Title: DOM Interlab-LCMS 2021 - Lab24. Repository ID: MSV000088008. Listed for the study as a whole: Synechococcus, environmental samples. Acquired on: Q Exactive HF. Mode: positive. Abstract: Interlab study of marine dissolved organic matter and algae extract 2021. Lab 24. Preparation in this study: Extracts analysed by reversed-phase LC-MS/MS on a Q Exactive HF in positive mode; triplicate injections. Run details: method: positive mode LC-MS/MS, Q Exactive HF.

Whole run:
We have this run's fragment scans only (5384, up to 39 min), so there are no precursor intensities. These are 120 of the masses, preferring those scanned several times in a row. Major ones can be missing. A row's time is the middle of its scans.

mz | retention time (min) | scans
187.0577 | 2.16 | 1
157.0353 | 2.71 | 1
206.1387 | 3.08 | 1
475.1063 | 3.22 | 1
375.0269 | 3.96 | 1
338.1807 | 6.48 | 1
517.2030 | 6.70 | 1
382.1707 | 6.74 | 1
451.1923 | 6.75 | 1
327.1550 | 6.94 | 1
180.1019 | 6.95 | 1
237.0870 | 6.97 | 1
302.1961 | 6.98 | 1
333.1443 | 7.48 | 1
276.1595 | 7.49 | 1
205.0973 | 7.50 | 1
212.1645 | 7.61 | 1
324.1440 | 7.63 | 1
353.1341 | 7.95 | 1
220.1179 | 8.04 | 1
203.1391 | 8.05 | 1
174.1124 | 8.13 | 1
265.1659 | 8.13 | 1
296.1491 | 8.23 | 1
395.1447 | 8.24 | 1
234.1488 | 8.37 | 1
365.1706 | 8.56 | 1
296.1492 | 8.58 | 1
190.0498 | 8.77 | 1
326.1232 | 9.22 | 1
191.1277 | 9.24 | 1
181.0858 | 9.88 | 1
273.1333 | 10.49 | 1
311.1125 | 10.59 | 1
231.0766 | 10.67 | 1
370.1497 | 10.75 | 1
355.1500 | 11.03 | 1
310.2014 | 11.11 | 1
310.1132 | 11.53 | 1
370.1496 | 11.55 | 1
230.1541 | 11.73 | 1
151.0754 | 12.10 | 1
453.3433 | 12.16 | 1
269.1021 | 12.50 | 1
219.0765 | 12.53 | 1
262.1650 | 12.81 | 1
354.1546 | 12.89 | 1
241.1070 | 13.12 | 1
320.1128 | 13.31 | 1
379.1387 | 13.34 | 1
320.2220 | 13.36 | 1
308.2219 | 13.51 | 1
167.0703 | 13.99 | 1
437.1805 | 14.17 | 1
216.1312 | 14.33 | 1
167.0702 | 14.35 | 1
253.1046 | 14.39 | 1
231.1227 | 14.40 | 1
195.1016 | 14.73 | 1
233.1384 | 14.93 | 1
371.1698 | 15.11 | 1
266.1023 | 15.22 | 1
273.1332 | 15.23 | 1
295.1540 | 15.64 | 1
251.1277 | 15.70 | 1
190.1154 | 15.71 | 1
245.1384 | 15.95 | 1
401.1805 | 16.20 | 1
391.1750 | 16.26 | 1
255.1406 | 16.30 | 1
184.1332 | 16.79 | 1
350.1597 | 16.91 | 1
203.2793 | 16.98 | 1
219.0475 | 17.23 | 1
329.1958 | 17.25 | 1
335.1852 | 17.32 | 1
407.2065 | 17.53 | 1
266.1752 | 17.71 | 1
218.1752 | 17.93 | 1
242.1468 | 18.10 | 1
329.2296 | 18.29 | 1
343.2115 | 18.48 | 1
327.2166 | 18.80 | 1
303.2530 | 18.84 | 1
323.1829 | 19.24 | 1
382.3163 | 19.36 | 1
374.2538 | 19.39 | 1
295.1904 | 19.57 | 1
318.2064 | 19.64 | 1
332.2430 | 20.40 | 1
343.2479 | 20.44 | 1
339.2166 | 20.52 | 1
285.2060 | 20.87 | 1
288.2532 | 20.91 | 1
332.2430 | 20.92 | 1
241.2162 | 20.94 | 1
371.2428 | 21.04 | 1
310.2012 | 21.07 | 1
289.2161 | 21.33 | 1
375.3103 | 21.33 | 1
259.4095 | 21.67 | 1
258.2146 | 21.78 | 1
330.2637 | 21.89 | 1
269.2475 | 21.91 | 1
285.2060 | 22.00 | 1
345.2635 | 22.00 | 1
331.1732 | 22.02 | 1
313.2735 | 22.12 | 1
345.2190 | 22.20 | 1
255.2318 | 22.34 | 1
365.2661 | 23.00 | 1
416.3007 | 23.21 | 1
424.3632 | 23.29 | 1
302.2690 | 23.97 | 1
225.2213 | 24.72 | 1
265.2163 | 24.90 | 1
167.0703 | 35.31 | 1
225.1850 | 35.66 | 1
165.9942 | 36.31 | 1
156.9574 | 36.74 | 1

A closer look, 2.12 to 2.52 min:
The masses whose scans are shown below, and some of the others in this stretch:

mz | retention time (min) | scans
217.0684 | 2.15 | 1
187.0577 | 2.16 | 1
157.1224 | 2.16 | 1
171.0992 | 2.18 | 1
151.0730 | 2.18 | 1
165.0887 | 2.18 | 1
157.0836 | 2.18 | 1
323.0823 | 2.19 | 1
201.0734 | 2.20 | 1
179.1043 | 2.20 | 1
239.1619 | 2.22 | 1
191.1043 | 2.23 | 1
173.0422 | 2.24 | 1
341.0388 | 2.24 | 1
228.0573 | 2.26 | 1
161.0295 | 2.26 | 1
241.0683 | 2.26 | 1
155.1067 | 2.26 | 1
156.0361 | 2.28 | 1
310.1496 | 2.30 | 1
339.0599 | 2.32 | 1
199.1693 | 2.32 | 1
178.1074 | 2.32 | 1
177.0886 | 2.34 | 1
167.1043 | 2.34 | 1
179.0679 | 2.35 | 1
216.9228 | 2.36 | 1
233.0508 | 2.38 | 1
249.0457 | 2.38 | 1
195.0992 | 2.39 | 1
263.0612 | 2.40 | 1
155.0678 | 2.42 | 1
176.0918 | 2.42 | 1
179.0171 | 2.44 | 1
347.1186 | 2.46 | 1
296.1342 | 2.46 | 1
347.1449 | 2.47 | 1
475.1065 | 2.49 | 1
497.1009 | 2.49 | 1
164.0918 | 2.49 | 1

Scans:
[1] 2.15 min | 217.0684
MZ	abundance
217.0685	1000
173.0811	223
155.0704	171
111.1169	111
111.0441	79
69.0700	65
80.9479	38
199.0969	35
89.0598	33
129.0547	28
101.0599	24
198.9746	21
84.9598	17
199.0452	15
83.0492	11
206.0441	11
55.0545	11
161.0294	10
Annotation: Best ion formula, uncertain: C7H14NaO6+. The call may need more than this one scan.

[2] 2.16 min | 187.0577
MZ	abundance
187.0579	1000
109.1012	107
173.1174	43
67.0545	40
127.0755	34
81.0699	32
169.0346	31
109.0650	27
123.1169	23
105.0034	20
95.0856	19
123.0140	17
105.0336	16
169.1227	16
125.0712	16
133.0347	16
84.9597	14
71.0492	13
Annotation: Fragments with one fitting formula: 71.0492 C4H7O+.

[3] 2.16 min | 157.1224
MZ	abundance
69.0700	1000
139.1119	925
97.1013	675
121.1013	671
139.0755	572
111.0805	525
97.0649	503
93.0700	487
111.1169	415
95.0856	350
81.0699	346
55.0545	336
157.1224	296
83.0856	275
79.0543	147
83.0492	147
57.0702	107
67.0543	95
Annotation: C9H17O2+; most likely C9H16O2 as [M+H]+. No structure assigned.
Fragment ions:
- m/z 55.0545 C4H7+
- m/z 57.0702 C4H9+
- m/z 67.0543 C5H7+ loss of C4H10O2
- m/z 69.0700 C5H9+ loss of C4H8O2
- m/z 79.0543 C6H7+
- m/z 81.0699 C6H9+ loss of C3H8O2
- m/z 83.0492 C5H7O+ loss of C4H10O
- m/z 83.0856 C6H11+ loss of C3H6O2
- m/z 93.0700 C7H9+
- m/z 95.0856 C7H11+ loss of C2H6O2
- m/z 97.0649 C6H9O+ loss of C3H8O
- m/z 97.1013 C7H13+ loss of C2H4O2
- m/z 111.0805 C7H11O+ loss of C2H6O
- m/z 111.1169 C8H15+ loss of CH2O2
- m/z 121.1013 C9H13+ loss of 2 H2O
- m/z 139.1119 C9H15O+ loss of H2O
- m/z 157.1224 precursor
Possible structures for C9H16O2 [M+H]+ (probability):
- Hept-trans-2-en-1-yl acetate, CCCCC=CCOC(C)=O, p=0.03
- hex-2-en-1-yl propanoate, CCCC=CCOC(=O)CC, p=0.03
- Delta-nonalactone, CCCCC1CCCC(=O)O1, p=0.03
- Allyl hexanoate, C=CCOC(=O)CCCCC, p=0.03
- not listed, p=0.88

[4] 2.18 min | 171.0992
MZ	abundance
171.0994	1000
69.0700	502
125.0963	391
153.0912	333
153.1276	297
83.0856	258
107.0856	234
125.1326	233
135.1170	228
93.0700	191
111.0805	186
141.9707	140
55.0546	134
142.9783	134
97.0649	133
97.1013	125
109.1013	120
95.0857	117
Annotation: Fragments with one fitting formula: 97.0649 C6H9O+.

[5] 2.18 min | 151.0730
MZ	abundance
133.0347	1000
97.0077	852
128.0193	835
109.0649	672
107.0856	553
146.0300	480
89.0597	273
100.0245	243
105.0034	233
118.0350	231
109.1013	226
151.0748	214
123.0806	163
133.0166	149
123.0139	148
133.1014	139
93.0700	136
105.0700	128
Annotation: Fragments with one fitting formula: 109.0649 C7H9O+, 89.0597 C4H9O2+.

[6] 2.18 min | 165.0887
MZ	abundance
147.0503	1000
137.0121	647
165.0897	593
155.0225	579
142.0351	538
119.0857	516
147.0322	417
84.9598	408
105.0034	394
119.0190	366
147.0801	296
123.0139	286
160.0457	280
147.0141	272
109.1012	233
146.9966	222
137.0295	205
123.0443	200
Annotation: Fragments with one fitting formula: 109.1012 C8H13+.

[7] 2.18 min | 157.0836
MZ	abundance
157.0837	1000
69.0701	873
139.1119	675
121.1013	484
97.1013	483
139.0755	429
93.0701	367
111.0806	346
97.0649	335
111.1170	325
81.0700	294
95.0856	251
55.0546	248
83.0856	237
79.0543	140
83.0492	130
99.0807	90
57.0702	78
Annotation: C6H14NaO3+; most likely C6H14O3 as [M+Na]+. No structure assigned.

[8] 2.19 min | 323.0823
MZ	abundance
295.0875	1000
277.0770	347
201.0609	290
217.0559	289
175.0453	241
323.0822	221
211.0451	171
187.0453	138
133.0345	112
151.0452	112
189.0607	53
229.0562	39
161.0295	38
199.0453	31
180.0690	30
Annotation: Losses from the precursor: CO to 295.0875, CH2O2 to 277.0770.

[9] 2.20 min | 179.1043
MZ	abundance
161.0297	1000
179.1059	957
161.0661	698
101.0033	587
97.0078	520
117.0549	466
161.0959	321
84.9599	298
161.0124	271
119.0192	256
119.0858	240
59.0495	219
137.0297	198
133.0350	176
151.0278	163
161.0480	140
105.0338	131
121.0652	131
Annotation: The ion is C9H16NaO2+. Another ion of the same compound would help confirm this.

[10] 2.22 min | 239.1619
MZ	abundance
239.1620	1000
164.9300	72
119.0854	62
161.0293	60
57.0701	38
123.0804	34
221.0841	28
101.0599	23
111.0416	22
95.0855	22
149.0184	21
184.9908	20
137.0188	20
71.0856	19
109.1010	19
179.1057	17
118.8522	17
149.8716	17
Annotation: Best ion formula, uncertain: C12H24NaO3+. Another ion of the same compound would help confirm this.

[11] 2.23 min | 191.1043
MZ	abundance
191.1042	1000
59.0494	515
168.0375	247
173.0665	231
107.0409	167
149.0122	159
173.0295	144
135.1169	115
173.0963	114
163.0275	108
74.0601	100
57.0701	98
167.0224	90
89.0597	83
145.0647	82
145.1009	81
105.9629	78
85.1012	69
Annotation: The ion is C10H16NaO2+. A better scan would help confirm this.

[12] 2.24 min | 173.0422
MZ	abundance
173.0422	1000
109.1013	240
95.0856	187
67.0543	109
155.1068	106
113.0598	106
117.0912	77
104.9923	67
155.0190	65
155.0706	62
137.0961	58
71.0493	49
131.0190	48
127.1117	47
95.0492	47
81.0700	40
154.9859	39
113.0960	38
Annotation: Fragments with one fitting formula: 71.0493 C4H7O+.

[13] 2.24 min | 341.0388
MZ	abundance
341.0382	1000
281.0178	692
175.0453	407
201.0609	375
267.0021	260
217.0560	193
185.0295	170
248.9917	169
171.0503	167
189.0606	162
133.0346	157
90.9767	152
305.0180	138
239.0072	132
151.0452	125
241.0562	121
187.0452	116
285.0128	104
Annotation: Losses from the precursor: 2 H2O to 305.0180, C2H4O2 to 281.0178.

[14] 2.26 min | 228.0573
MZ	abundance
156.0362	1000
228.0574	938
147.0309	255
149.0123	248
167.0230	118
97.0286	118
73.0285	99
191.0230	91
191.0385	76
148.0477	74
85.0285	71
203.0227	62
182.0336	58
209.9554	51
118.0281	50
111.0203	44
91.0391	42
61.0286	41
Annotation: Fragments with one fitting formula: 73.0285 C3H5O2+.

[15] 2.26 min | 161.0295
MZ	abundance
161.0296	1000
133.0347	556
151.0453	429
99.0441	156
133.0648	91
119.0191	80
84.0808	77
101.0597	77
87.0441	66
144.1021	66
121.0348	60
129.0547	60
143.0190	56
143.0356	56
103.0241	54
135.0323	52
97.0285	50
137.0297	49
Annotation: Losses from the precursor: H2O to 143.0190, CO to 133.0347, C2H2O to 119.0191.

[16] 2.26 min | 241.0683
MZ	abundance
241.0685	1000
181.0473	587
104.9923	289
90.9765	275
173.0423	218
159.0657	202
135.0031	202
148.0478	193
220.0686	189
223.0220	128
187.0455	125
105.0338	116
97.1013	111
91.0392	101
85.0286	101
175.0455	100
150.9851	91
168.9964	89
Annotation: Best ion formula, uncertain: C9H14NaO6+. A better scan would help confirm this.

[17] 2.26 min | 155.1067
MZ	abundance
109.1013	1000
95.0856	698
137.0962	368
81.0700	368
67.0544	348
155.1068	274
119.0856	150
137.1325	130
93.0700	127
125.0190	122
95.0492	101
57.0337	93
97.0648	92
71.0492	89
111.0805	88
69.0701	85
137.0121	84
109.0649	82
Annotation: The ion is C9H15O2+.
Fragment ions:
- m/z 57.0337 C3H5O+ loss of C6H10O
- m/z 67.0544 C5H7+ loss of C4H8O2
- m/z 69.0701 C5H9+ loss of C4H6O2
- m/z 71.0492 C4H7O+ loss of C5H8O
- m/z 81.0700 C6H9+ loss of C3H6O2
- m/z 93.0700 C7H9+ loss of C2H6O2
- m/z 95.0492 C6H7O+ loss of C3H8O
- m/z 95.0856 C7H11+ loss of C2H4O2
- m/z 97.0648 C6H9O+ loss of C3H6O
- m/z 109.0649 C7H9O+ loss of C2H6O
- m/z 109.1013 C8H13+ loss of CH2O2
- m/z 111.0805 C7H11O+ loss of C2H4O
- m/z 119.0856 C9H11+ loss of 2 H2O
- m/z 137.0962 C9H13O+ loss of H2O
- m/z 155.1068 precursor

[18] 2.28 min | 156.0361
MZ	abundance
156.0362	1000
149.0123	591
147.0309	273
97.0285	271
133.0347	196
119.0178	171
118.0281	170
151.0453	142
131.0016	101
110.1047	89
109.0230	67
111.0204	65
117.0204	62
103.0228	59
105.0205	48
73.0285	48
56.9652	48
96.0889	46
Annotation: Unknown.

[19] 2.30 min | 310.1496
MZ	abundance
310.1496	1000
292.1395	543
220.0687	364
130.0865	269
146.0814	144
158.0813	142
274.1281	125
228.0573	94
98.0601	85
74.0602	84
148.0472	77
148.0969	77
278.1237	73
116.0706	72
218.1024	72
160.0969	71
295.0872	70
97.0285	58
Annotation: C12H24NO8+; most likely C12H23NO8 as [M+H]+. No structure assigned.
Fragment ions:
- m/z 74.0602 C3H8NO+
- m/z 97.0285 C5H5O2+
- m/z 98.0601 C5H8NO+
- m/z 116.0706 C5H10NO2+
- m/z 130.0865 C6H12NO2+
- m/z 146.0814 C6H12NO3+
- m/z 148.0969 C6H14NO3+
- m/z 158.0813 C7H12NO3+
- m/z 160.0969 C7H14NO3+
- m/z 218.1024 C9H16NO5+ loss of C3H8O3
- m/z 274.1281 C12H20NO6+ loss of 2 H2O
- m/z 278.1237 C11H20NO7+ loss of CH4O
- m/z 292.1395 C12H22NO7+ loss of H2O
- m/z 310.1496 precursor

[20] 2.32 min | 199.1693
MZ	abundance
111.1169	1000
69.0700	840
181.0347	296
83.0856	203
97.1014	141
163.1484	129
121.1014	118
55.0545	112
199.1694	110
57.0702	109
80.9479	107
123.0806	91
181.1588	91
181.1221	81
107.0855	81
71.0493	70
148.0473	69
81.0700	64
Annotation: The ion is C12H23O2+.
Fragment ions:
- m/z 55.0545 C4H7+
- m/z 57.0702 C4H9+
- m/z 69.0700 C5H9+
- m/z 71.0493 C4H7O+
- m/z 81.0700 C6H9+
- m/z 83.0856 C6H11+
- m/z 97.1014 C7H13+
- m/z 107.0855 C8H11+
- m/z 111.1169 C8H15+ loss of C4H8O2
- m/z 121.1014 C9H13+
- m/z 163.1484 C12H19+ loss of 2 H2O
- m/z 181.1588 C12H21O+ loss of H2O
- m/z 199.1694 precursor

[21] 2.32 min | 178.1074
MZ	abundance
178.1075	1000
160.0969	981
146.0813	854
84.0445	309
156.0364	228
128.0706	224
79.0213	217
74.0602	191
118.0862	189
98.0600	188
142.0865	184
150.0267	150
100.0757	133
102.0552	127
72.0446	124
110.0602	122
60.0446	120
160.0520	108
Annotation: C7H16NO4+; most likely C7H15NO4 as [M+H]+. No structure assigned.
Fragment ions:
- m/z 60.0446 C2H6NO+
- m/z 72.0446 C3H6NO+
- m/z 74.0602 C3H8NO+
- m/z 84.0445 C4H6NO+
- m/z 98.0600 C5H8NO+
- m/z 100.0757 C5H10NO+ loss of C2H6O3
- m/z 102.0552 C4H8NO2+ loss of C3H8O2
- m/z 110.0602 C6H8NO+
- m/z 118.0862 C5H12NO2+ loss of C2H4O2
- m/z 128.0706 C6H10NO2+
- m/z 142.0865 C7H12NO2+ loss of 2 H2O
- m/z 146.0813 C6H12NO3+ loss of CH4O
- m/z 160.0969 C7H14NO3+ loss of H2O
- m/z 178.1075 precursor

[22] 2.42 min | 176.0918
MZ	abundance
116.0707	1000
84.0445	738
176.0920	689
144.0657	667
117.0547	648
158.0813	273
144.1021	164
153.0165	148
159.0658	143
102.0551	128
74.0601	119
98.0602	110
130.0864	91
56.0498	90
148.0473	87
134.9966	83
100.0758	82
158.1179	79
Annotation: C7H14NO4+; most likely C7H13NO4 as [M+H]+. No structure assigned. Likely class: Carboxylic acids and derivatives.
Fragment ions:
- m/z 56.0498 C3H6N+
- m/z 74.0601 C3H8NO+
- m/z 84.0445 C4H6NO+ loss of C3H8O3
- m/z 98.0602 C5H8NO+ loss of C2H6O3
- m/z 100.0758 C5H10NO+ loss of C2H4O3
- m/z 102.0551 C4H8NO2+ loss of C3H6O2
- m/z 116.0707 C5H10NO2+ loss of C2H4O2
- m/z 117.0547 C5H9O3+ loss of C2H5NO
- m/z 130.0864 C6H12NO2+ loss of CH2O2
- m/z 144.0657 C6H10NO3+ loss of CH4O
- m/z 158.0813 C7H12NO3+ loss of H2O
- m/z 159.0658 C7H11O4+ loss of NH3
- m/z 176.0920 precursor

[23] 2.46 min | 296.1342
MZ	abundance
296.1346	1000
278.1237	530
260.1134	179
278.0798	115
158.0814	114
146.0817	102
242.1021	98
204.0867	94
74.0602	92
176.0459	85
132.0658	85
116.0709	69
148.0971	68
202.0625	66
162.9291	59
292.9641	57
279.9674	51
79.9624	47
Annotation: The ion is C11H22NO8+.
Fragment ions:
- m/z 74.0602 C3H8NO+
- m/z 116.0709 C5H10NO2+
- m/z 132.0658 C5H10NO3+
- m/z 146.0817 C6H12NO3+
- m/z 148.0971 C6H14NO3+
- m/z 158.0814 C7H12NO3+
- m/z 204.0867 C8H14NO5+ loss of C3H8O3
- m/z 242.1021 C11H16NO5+ loss of 3 H2O
- m/z 260.1134 C11H18NO6+ loss of 2 H2O
- m/z 278.1237 C11H20NO7+ loss of H2O
- m/z 296.1346 precursor

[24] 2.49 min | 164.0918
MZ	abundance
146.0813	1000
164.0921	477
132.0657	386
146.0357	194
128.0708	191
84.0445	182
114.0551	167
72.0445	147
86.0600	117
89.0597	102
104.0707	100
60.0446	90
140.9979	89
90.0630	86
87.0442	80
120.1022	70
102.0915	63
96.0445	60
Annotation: C6H14NO4+; most likely C6H13NO4 as [M+H]+. No structure assigned.
Fragment ions:
- m/z 60.0446 C2H6NO+
- m/z 72.0445 C3H6NO+ loss of C3H8O3
- m/z 84.0445 C4H6NO+
- m/z 86.0600 C4H8NO+ loss of C2H6O3
- m/z 87.0442 C4H7O2+ loss of C2H7NO2
- m/z 89.0597 C4H9O2+ loss of C2H5NO2
- m/z 96.0445 C5H6NO+
- m/z 102.0915 C5H12NO+ loss of CH2O3
- m/z 104.0707 C4H10NO2+ loss of C2H4O2
- m/z 114.0551 C5H8NO2+
- m/z 120.1022 C5H14NO2+ loss of CO2
- m/z 128.0708 C6H10NO2+ loss of 2 H2O
- m/z 132.0657 C5H10NO3+ loss of CH4O
- m/z 146.0813 C6H12NO3+ loss of H2O
- m/z 164.0921 precursor

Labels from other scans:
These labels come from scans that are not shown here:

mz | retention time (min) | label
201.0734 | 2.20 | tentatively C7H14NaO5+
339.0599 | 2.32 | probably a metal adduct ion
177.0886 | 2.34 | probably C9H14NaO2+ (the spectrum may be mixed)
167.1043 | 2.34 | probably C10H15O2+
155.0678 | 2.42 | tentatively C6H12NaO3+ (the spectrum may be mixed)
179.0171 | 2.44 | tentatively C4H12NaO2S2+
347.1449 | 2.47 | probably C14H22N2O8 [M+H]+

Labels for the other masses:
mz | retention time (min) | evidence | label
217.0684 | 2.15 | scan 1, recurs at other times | tentatively C7H14NaO6+ (perhaps background, or a peak's tail)
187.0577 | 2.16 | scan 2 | no label
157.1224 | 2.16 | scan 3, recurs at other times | probably C9H16O2 [M+H]+ (perhaps background, or a peak's tail)
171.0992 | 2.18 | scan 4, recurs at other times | no label (perhaps background, or a peak's tail)
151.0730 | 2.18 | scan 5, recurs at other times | no label (perhaps background, or a peak's tail)
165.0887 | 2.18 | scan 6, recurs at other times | no label (perhaps background, or a peak's tail)
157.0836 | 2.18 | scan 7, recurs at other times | probably C6H14O3 [M+Na]+ (perhaps background, or a peak's tail)
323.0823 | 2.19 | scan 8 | no label
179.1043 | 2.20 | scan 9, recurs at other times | probably C9H16NaO2+ (perhaps background, or a peak's tail)
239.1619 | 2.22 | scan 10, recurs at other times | tentatively C12H24NaO3+ (perhaps background, or a peak's tail)
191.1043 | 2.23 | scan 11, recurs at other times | probably C10H16NaO2+ (perhaps background, or a peak's tail)
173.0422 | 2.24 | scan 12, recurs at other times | no label (perhaps background, or a peak's tail)
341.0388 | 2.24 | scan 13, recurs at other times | no label (perhaps background, or a peak's tail)
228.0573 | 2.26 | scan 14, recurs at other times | no label (perhaps background, or a peak's tail)
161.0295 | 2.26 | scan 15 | no label
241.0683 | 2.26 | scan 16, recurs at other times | tentatively C9H14NaO6+ (perhaps background, or a peak's tail)
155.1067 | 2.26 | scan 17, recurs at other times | C9H15O2+ (perhaps background, or a peak's tail)
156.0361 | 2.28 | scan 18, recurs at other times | no label (perhaps background, or a peak's tail)
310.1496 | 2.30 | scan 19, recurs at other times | probably C12H23NO8 [M+H]+ (perhaps background, or a peak's tail)
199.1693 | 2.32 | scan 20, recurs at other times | C12H23O2+ (perhaps background, or a peak's tail)
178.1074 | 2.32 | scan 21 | probably C7H15NO4 [M+H]+
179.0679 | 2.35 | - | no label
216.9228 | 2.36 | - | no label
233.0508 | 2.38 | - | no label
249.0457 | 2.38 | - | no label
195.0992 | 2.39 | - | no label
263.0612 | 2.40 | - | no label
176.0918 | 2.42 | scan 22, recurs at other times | probably C7H13NO4 [M+H]+ (perhaps background, or a peak's tail)
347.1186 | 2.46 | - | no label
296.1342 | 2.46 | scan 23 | C11H22NO8+
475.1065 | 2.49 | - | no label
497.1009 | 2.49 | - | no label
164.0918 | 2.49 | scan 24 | probably C6H13NO4 [M+H]+